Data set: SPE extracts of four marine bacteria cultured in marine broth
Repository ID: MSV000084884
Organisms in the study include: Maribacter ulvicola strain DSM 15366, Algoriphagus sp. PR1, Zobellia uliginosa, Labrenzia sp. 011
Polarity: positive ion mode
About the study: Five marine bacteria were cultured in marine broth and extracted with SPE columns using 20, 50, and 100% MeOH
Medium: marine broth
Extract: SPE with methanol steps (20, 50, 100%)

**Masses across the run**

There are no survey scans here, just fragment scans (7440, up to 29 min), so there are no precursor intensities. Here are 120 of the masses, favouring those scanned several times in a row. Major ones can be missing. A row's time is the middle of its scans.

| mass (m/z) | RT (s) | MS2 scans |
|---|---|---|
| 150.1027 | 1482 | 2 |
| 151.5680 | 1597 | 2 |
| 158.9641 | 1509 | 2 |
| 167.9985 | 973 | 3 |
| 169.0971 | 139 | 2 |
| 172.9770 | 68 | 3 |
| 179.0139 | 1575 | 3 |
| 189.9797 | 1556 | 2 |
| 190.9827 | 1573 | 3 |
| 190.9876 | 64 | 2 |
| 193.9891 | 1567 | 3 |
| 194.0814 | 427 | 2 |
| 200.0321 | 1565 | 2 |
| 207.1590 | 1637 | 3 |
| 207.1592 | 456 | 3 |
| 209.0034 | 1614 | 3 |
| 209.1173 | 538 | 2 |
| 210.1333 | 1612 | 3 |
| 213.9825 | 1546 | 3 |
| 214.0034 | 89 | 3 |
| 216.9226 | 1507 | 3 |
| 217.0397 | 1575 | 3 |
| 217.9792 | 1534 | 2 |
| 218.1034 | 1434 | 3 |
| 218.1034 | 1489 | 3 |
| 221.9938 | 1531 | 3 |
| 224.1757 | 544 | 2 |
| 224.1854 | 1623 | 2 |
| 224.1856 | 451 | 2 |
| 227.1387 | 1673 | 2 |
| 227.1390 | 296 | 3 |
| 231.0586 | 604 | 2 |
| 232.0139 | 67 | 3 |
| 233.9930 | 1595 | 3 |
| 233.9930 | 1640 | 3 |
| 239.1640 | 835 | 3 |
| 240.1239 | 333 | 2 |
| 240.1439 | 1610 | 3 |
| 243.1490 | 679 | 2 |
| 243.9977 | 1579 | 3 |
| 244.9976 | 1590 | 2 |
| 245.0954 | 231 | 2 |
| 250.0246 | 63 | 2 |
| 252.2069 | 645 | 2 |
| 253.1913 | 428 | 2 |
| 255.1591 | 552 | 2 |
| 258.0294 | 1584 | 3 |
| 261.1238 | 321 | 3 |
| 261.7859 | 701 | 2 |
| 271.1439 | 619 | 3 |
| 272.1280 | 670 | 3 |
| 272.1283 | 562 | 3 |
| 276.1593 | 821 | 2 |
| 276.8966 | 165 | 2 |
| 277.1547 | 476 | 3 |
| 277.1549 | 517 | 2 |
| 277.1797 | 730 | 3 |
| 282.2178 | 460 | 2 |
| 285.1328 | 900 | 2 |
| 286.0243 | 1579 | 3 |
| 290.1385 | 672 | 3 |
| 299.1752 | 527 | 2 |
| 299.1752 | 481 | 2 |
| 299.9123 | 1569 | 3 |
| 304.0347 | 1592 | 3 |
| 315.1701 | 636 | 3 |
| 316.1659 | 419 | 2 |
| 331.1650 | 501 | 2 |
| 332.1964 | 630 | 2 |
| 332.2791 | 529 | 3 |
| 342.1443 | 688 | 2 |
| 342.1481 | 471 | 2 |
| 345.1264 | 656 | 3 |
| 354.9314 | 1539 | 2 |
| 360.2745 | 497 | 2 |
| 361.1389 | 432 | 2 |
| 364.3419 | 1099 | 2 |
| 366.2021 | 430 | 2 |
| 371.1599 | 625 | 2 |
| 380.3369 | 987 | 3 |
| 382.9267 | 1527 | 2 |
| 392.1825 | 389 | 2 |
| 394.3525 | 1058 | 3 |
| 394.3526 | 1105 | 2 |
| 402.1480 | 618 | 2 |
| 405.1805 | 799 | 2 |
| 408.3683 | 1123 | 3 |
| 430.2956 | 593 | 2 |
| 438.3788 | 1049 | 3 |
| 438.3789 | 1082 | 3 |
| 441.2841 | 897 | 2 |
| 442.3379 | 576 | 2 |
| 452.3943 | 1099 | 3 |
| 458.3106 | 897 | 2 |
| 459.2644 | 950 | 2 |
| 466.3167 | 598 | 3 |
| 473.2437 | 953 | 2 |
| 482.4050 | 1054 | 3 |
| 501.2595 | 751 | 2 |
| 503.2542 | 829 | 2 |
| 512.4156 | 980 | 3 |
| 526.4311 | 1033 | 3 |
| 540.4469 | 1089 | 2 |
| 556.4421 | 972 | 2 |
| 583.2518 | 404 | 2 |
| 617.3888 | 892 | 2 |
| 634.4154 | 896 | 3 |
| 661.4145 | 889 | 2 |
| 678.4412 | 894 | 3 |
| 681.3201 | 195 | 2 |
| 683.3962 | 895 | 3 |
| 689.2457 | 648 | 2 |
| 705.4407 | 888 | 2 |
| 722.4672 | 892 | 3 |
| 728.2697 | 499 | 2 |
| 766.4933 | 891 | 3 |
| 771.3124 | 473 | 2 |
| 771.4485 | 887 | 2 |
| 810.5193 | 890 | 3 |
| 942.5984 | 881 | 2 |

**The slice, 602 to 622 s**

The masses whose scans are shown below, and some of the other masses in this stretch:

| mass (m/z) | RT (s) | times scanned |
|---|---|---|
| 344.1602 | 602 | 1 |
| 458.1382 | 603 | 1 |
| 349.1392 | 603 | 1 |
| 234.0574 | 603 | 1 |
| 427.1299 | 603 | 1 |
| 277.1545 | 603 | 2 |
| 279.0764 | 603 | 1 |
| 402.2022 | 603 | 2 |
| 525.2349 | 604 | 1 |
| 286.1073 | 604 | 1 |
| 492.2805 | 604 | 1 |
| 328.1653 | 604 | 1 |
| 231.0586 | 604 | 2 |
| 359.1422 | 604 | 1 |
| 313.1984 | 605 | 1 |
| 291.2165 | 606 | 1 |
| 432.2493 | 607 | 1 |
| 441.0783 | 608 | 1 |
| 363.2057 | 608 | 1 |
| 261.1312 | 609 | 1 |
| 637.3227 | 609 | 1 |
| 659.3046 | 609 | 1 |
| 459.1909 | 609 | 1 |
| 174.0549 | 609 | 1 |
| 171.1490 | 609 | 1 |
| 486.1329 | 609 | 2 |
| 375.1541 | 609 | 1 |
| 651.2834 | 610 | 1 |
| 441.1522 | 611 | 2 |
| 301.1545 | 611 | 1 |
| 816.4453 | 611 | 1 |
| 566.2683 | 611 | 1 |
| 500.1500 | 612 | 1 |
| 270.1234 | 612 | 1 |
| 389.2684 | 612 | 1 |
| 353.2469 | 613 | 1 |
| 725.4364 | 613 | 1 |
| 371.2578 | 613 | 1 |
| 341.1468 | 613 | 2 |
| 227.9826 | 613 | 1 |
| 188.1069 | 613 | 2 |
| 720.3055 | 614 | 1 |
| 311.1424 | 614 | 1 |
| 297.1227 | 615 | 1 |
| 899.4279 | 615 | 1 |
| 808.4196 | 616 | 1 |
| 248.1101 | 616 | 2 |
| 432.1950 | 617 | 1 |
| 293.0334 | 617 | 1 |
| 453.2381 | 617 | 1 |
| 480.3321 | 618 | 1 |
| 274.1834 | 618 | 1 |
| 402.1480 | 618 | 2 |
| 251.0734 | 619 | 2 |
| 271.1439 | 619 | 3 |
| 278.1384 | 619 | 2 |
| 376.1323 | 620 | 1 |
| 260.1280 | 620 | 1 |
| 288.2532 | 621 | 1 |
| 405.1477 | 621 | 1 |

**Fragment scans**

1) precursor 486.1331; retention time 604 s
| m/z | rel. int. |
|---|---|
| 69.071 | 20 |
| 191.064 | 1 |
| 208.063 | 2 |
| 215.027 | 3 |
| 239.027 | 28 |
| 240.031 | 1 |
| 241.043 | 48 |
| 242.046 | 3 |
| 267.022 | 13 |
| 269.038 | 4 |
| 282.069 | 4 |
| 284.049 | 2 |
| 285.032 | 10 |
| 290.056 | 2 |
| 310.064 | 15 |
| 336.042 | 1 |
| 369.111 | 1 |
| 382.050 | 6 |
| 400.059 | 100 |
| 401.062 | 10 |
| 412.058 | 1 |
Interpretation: Fragments with one fitting formula: 69.071 C5H9+. Formula candidates: C23H24N3O7S+, score 0.09.

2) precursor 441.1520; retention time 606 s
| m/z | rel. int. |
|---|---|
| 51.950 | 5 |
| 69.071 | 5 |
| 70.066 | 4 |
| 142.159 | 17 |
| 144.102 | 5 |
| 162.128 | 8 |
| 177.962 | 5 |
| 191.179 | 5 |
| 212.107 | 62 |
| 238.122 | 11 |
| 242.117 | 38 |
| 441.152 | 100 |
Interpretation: Fragments with one fitting formula: 162.128 C11H16N+, 142.159 C9H20N+, 70.066 C4H8N+, 69.071 C5H9+. Formula candidates: C19H25N2O10+, score 0.23.

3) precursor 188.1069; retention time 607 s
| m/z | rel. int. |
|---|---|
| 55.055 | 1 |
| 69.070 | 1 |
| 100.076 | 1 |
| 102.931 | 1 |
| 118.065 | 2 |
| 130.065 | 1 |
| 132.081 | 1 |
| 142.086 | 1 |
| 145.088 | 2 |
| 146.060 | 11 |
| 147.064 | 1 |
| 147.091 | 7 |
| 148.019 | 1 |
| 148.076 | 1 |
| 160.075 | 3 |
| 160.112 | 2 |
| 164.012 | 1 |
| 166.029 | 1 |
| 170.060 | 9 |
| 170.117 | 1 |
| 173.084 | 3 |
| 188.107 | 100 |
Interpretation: Composition C12H14NO+; not identified further. Confidence 0.99.
Assigned peaks: 55.055 C4H7+; 69.070 C5H9+; 100.076 C5H10NO+ (loss of C7H4); 118.065 C8H8N+ (loss of C4H6O); 130.065 C9H8N+ (loss of C3H6O); 132.081 C9H10N+ (loss of C3H4O); 145.088 C10H11N+•; 146.060 C9H8NO+ (loss of C3H6); 148.076 C9H10NO+ (loss of C3H4); 160.075 C10H10NO+ (loss of C2H4); 160.112 C11H14N+ (loss of CO); 173.084 C11H11NO+•; 188.107 C12H14NO+ (precursor)

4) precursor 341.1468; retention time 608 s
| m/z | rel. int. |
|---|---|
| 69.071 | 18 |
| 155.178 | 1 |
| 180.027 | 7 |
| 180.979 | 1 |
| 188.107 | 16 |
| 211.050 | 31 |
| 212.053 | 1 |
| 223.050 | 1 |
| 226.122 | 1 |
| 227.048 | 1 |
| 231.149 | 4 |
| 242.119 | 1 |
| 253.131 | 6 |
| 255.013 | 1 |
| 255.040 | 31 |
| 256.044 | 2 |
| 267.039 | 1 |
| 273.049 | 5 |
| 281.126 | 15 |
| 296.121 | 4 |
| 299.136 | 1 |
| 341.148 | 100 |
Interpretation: Tentative composition C17H22N2NaO4+.

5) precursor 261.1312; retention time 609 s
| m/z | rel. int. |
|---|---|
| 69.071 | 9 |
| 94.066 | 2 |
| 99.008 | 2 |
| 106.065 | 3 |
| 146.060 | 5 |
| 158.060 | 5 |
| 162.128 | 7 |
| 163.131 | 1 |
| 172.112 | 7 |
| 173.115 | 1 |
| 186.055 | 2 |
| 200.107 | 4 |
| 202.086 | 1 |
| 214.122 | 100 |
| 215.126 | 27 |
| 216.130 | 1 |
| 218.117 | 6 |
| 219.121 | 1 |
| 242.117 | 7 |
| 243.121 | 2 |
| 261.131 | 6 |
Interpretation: Fragments with one fitting formula: 69.071 C5H9+.

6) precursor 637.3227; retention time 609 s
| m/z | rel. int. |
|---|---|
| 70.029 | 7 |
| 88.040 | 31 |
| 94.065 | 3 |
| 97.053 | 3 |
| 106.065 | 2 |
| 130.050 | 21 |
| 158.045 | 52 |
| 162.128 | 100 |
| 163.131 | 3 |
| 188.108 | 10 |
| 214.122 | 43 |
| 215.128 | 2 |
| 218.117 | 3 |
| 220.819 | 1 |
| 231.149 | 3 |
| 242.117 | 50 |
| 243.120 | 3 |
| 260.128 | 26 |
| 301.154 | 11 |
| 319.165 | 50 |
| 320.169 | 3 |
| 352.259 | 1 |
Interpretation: Possibly a dimer of the ion at 319.165. Fragments with one fitting formula: 162.128 C11H16N+, 130.050 C5H8NO3+, 88.040 C3H6NO2+, 70.029 C3H4NO+.

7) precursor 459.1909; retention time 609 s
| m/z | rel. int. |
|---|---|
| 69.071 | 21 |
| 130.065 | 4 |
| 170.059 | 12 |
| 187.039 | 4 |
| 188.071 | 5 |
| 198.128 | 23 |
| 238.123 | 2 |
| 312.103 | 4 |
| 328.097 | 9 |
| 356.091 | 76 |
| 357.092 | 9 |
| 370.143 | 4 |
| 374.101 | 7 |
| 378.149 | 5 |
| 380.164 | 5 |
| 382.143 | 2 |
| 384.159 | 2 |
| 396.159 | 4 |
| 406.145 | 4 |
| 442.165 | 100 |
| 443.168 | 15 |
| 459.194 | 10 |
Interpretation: Tentative composition C27H27N2O5+. Confidence 0.60.
Assigned peaks: 69.071 C5H9+; 170.059 C11H8NO+; 188.071 C11H10NO2+; 198.128 C14H16N+; 312.103 C21H14NO2+; 328.097 C21H14NO3+; 356.091 C22H14NO4+; 370.143 C24H20NO3+ (loss of C3H7NO2); 374.101 C22H16NO5+ (loss of C5H11N); 378.149 C26H20NO2+; 380.164 C26H22NO2+ (loss of CH5NO3); 396.159 C26H22NO3+ (loss of CH5NO2); 442.165 C27H24NO5+ (loss of NH3); 459.194 C27H27N2O5+ (precursor)

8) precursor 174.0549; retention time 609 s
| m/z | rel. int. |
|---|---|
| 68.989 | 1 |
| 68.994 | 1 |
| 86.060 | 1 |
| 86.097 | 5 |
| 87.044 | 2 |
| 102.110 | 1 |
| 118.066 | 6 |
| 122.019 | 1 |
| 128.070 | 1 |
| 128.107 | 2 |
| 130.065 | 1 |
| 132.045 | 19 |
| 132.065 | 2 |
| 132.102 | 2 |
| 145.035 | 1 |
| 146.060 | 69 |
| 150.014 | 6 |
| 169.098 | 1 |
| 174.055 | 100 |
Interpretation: Composition C10H8NO2+; not identified further. Confidence 1.00.
Candidates, with the chance of each: (2-oxo-2,3-dihydro-1H-indol-3-yl)acetic acid, O=C(O)CC1C(O)=Nc2ccccc21 as [M+H-H2O]+ (0.24); 1,8b-dihydrofuro[2,3-b]indol-2-one, O=C1CC2C(=Nc3ccccc32)O1 as [M+H]+ (0.04); something else (0.72)
Assigned peaks: 118.066 C8H8N+ (loss of C2O2); 132.045 C8H6NO+ (loss of C2H2O); 146.060 C9H8NO+ (loss of CO); 174.055 C10H8NO2+ (precursor)

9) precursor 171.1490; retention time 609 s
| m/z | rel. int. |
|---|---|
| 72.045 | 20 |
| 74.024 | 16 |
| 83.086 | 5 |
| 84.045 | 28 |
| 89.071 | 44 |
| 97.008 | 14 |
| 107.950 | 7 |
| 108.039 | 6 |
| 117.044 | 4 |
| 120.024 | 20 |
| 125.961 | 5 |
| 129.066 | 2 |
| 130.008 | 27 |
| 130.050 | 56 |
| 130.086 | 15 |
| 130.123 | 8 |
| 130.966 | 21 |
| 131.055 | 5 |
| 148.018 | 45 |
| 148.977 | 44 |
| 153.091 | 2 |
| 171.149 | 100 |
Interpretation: Tentative composition C9H19N2O+. The call may need more than this one scan. Some main peaks are unassigned, so the spectrum may be mixed.

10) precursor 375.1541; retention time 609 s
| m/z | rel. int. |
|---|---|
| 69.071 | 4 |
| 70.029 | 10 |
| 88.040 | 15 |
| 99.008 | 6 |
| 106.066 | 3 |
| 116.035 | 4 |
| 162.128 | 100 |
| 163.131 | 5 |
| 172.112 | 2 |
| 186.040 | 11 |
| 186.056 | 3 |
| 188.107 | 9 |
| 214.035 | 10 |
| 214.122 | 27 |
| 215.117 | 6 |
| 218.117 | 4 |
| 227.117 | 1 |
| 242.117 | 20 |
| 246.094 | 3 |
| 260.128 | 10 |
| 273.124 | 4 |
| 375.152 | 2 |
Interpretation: Fragments with one fitting formula: 162.128 C11H16N+, 99.008 C4H3O3+, 88.040 C3H6NO2+, 70.029 C3H4NO+. Formula candidates: C19H23N2O6+, score 0.15.

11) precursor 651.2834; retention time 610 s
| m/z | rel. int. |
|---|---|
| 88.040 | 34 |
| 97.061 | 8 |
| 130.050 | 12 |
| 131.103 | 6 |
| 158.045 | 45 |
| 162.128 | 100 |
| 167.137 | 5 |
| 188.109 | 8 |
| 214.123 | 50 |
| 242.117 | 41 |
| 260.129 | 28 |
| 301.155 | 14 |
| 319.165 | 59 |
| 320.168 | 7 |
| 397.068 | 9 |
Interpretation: Fragments with one fitting formula: 162.128 C11H16N+, 130.050 C5H8NO3+, 88.040 C3H6NO2+.

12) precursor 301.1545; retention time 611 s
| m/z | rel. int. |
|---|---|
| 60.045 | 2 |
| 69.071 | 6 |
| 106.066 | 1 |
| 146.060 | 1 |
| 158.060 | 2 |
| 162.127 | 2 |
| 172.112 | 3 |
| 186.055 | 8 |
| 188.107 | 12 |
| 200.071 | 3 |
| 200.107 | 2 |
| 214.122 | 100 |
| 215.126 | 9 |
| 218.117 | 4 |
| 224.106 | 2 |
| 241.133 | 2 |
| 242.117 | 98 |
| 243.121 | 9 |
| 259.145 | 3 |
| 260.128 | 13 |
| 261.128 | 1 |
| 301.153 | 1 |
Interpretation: Tentative composition C17H21N2O3+. Confidence 0.81.
Assigned peaks: 69.071 C5H9+; 186.055 C11H8NO2+; 188.107 C12H14NO+; 214.122 C14H16NO+ (loss of C3H5NO2); 242.117 C15H16NO2+ (loss of C2H5NO); 260.128 C15H18NO3+ (loss of C2H3N); 301.153 C17H21N2O3+ (precursor)

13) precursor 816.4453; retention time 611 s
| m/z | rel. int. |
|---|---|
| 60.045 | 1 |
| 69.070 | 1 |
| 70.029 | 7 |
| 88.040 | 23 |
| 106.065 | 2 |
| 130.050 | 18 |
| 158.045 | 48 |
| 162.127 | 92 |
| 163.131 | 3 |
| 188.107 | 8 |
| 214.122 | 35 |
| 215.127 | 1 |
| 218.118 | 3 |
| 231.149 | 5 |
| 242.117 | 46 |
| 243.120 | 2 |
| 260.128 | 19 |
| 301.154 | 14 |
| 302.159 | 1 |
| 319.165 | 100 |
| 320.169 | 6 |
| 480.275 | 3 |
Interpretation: Fragments with one fitting formula: 162.127 C11H16N+, 130.050 C5H8NO3+, 88.040 C3H6NO2+, 70.029 C3H4NO+.

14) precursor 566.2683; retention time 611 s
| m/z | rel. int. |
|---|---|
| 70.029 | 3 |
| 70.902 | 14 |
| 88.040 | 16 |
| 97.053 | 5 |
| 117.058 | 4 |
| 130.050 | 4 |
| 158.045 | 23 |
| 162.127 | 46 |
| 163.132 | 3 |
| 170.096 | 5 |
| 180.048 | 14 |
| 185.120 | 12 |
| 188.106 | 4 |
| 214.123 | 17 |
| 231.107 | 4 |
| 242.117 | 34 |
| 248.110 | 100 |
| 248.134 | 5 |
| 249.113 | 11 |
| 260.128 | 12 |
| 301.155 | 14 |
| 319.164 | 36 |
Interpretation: Fragments with one fitting formula: 162.127 C11H16N+, 88.040 C3H6NO2+.

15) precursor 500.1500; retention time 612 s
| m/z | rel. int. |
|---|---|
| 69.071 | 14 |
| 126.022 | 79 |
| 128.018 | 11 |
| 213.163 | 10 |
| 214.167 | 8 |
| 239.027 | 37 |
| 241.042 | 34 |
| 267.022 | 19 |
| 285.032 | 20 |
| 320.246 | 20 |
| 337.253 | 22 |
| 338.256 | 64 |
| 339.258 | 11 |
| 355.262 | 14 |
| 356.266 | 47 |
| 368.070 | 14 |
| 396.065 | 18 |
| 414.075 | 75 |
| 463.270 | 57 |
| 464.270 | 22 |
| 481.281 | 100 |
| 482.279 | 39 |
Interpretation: Fragments with one fitting formula: 69.071 C5H9+.

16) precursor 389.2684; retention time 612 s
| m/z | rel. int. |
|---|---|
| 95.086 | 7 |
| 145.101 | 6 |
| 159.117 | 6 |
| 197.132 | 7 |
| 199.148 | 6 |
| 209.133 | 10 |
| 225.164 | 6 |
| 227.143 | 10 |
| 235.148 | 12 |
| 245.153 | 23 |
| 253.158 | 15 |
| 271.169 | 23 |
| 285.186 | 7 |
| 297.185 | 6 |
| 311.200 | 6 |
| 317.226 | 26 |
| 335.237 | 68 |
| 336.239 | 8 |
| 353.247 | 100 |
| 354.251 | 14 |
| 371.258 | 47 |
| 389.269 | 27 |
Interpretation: Composition C24H37O4+; not identified further. Confidence 1.00.
Assigned peaks: 95.086 C7H11+; 145.101 C11H13+; 159.117 C12H15+; 197.132 C15H17+; 199.148 C15H19+; 209.133 C16H17+; 225.164 C17H21+; 227.143 C16H19O+; 245.153 C16H21O2+; 271.169 C18H23O2+; 285.186 C19H25O2+; 311.200 C21H27O2+; 317.226 C24H29+; 335.237 C24H31O+ (loss of 3 H2O); 353.247 C24H33O2+ (loss of 2 H2O); 371.258 C24H35O3+ (loss of H2O); 389.269 C24H37O4+ (precursor)

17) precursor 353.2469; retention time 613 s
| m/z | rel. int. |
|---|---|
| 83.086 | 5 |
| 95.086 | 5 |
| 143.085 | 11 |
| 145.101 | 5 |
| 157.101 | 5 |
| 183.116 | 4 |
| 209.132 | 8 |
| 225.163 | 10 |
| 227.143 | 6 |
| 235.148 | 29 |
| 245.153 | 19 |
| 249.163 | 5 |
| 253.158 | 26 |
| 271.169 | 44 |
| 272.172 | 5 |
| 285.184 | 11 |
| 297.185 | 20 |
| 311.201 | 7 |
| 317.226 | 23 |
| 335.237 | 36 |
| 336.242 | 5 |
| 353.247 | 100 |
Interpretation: Composition C24H33O2+; not identified further. Confidence 0.99. Likely class: Steroids and steroid derivatives.
Assigned peaks: 83.086 C6H11+; 95.086 C7H11+; 143.085 C11H11+; 145.101 C11H13+; 157.101 C12H13+; 183.116 C14H15+; 209.132 C16H17+; 225.163 C17H21+; 227.143 C16H19O+; 235.148 C18H19+; 245.153 C16H21O2+; 249.163 C19H21+; 253.158 C18H21O+; 271.169 C18H23O2+ (loss of C6H10); 285.184 C19H25O2+ (loss of C5H8); 297.185 C20H25O2+ (loss of C4H8); 311.201 C21H27O2+ (loss of C3H6); 317.226 C24H29+ (loss of 2 H2O); 335.237 C24H31O+ (loss of H2O); 353.247 C24H33O2+ (precursor)

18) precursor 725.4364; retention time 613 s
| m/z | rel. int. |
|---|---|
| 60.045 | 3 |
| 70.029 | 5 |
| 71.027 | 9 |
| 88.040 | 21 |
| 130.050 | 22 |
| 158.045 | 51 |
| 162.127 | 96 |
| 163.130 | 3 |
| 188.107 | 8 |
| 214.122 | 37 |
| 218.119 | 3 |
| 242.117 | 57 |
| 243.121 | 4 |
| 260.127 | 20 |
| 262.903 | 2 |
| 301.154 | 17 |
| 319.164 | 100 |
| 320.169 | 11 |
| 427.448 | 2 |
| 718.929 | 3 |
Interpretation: Fragments with one fitting formula: 162.127 C11H16N+, 130.050 C5H8NO3+, 88.040 C3H6NO2+.

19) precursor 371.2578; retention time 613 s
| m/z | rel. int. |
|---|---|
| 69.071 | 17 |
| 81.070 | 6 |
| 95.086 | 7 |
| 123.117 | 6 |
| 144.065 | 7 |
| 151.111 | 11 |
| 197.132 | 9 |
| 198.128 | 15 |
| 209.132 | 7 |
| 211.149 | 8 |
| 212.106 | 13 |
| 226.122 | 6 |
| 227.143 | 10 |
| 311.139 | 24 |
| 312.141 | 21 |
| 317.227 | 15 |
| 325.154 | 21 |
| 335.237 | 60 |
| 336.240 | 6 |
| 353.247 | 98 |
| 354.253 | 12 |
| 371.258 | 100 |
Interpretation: Composition C24H35O3+; not identified further. Confidence 0.98.
Assigned peaks: 69.071 C5H9+; 81.070 C6H9+; 95.086 C7H11+; 123.117 C9H15+; 151.111 C10H15O+; 197.132 C15H17+; 209.132 C16H17+; 211.149 C16H19+; 227.143 C16H19O+; 317.227 C24H29+ (loss of 3 H2O); 335.237 C24H31O+ (loss of 2 H2O); 353.247 C24H33O2+ (loss of H2O); 371.258 C24H35O3+ (precursor)

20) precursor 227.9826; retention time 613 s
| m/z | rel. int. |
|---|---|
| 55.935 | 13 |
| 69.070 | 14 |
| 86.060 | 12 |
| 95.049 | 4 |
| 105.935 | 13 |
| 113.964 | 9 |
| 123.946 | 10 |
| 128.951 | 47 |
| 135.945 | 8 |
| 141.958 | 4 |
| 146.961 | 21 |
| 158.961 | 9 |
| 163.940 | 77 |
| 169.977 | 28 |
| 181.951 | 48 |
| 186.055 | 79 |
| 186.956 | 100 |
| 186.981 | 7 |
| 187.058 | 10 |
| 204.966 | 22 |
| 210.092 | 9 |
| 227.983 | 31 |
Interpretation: Reads as inorganic or metal-containing ion. Confidence 0.65.

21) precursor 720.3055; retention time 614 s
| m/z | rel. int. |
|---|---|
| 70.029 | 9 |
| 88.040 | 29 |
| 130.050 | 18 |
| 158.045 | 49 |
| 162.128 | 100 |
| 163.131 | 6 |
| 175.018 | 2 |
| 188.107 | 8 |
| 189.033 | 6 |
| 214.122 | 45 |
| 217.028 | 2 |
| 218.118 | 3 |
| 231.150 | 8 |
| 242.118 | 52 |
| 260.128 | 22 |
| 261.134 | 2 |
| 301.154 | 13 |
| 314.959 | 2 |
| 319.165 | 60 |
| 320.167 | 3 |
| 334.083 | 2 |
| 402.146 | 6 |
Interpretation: Fragments with one fitting formula: 162.128 C11H16N+, 130.050 C5H8NO3+, 88.040 C3H6NO2+, 70.029 C3H4NO+.

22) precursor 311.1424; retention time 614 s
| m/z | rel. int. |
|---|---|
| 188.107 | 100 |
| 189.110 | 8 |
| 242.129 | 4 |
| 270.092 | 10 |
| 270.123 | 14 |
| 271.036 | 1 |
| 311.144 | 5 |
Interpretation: Tentative composition C15H23N2O3S+. Confidence 0.60.
Assigned peaks: 188.107 C12H14NO+; 311.144 C15H23N2O3S+ (precursor)

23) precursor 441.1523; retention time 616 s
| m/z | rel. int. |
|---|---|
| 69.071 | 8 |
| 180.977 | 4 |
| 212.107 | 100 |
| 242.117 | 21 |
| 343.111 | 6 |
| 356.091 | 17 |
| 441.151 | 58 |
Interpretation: Fragments with one fitting formula: 69.071 C5H9+. Formula candidates: C20H29N2O5S2+, score 0.10.

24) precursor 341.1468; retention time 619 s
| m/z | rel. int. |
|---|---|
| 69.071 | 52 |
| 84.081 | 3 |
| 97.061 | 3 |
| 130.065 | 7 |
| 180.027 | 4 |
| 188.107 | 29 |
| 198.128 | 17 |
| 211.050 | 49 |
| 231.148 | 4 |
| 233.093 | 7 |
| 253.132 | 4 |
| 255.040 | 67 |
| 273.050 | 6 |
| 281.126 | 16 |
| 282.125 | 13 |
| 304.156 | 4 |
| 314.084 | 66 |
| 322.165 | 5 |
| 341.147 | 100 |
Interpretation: Tentative composition C17H22N2NaO4+.

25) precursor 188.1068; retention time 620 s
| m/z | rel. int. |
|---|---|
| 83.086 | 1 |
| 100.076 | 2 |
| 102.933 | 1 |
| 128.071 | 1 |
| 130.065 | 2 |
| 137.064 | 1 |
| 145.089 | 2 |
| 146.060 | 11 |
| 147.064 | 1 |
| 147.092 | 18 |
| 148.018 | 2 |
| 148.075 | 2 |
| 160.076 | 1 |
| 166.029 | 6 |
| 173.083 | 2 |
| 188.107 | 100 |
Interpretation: Composition C12H14NO+; not identified further.

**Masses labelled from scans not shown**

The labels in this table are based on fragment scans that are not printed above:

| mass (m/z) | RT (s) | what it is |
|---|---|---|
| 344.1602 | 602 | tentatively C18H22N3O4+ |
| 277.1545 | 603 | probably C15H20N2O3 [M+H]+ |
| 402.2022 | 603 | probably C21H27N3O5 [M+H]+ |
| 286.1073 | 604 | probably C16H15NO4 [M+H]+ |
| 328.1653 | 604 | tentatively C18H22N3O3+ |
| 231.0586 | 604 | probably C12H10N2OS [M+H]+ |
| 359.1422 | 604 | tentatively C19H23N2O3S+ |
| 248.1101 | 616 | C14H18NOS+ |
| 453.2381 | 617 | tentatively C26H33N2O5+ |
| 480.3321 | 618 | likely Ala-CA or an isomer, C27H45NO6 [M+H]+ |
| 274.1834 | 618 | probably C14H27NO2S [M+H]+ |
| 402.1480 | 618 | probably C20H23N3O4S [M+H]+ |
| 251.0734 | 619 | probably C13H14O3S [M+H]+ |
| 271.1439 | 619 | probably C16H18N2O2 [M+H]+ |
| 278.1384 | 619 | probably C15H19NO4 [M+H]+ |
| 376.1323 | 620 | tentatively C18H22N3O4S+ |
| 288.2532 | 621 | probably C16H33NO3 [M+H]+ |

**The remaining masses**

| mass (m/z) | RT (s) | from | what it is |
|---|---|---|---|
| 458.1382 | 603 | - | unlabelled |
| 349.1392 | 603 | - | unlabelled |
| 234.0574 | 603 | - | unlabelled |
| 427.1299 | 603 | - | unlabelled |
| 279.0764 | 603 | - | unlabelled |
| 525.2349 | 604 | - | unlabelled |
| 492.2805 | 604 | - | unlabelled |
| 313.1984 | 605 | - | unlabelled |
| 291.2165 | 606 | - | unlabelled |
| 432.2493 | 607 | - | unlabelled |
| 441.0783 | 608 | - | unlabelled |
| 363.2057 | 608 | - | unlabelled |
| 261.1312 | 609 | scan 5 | unlabelled |
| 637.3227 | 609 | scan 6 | unlabelled |
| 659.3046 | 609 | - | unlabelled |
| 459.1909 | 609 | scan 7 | tentatively C27H27N2O5+ |
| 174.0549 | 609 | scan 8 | C10H8NO2+ |
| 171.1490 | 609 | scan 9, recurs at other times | tentatively C9H19N2O+ (the spectrum may be mixed) (perhaps background, or a peak's tail) |
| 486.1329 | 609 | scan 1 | unlabelled |
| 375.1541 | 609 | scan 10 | unlabelled |
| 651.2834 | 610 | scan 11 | unlabelled |
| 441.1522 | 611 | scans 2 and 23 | unlabelled |
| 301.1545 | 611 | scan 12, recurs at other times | tentatively C17H21N2O3+ (perhaps background, or a peak's tail) |
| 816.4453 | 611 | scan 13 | unlabelled |
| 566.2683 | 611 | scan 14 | unlabelled |
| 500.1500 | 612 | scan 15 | unlabelled |
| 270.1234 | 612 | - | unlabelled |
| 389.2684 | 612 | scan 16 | C24H37O4+ |
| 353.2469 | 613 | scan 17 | C24H33O2+ |
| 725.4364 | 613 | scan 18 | unlabelled |
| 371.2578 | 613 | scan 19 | C24H35O3+ |
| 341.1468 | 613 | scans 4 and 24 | tentatively C17H22N2NaO4+ |
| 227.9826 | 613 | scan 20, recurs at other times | probably an inorganic or metal-containing ion (perhaps background, or a peak's tail) |
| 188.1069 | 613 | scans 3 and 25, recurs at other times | C12H14NO+ (perhaps background, or a peak's tail) |
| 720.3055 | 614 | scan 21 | unlabelled |
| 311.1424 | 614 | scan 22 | tentatively C15H23N2O3S+ |
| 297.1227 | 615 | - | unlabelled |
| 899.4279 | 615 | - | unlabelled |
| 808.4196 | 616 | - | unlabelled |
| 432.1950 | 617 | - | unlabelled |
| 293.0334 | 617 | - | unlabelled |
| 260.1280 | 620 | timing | probably [M+H-H2O]+ of the molecule that gives 278.1384 (C15H19NO4) |
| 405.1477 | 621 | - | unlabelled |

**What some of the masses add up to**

- At 619 s, 2 masses probably come from one molecule, C15H19NO4: 278.1384 [M+H]+ and 260.1280 [M+H-H2O]+.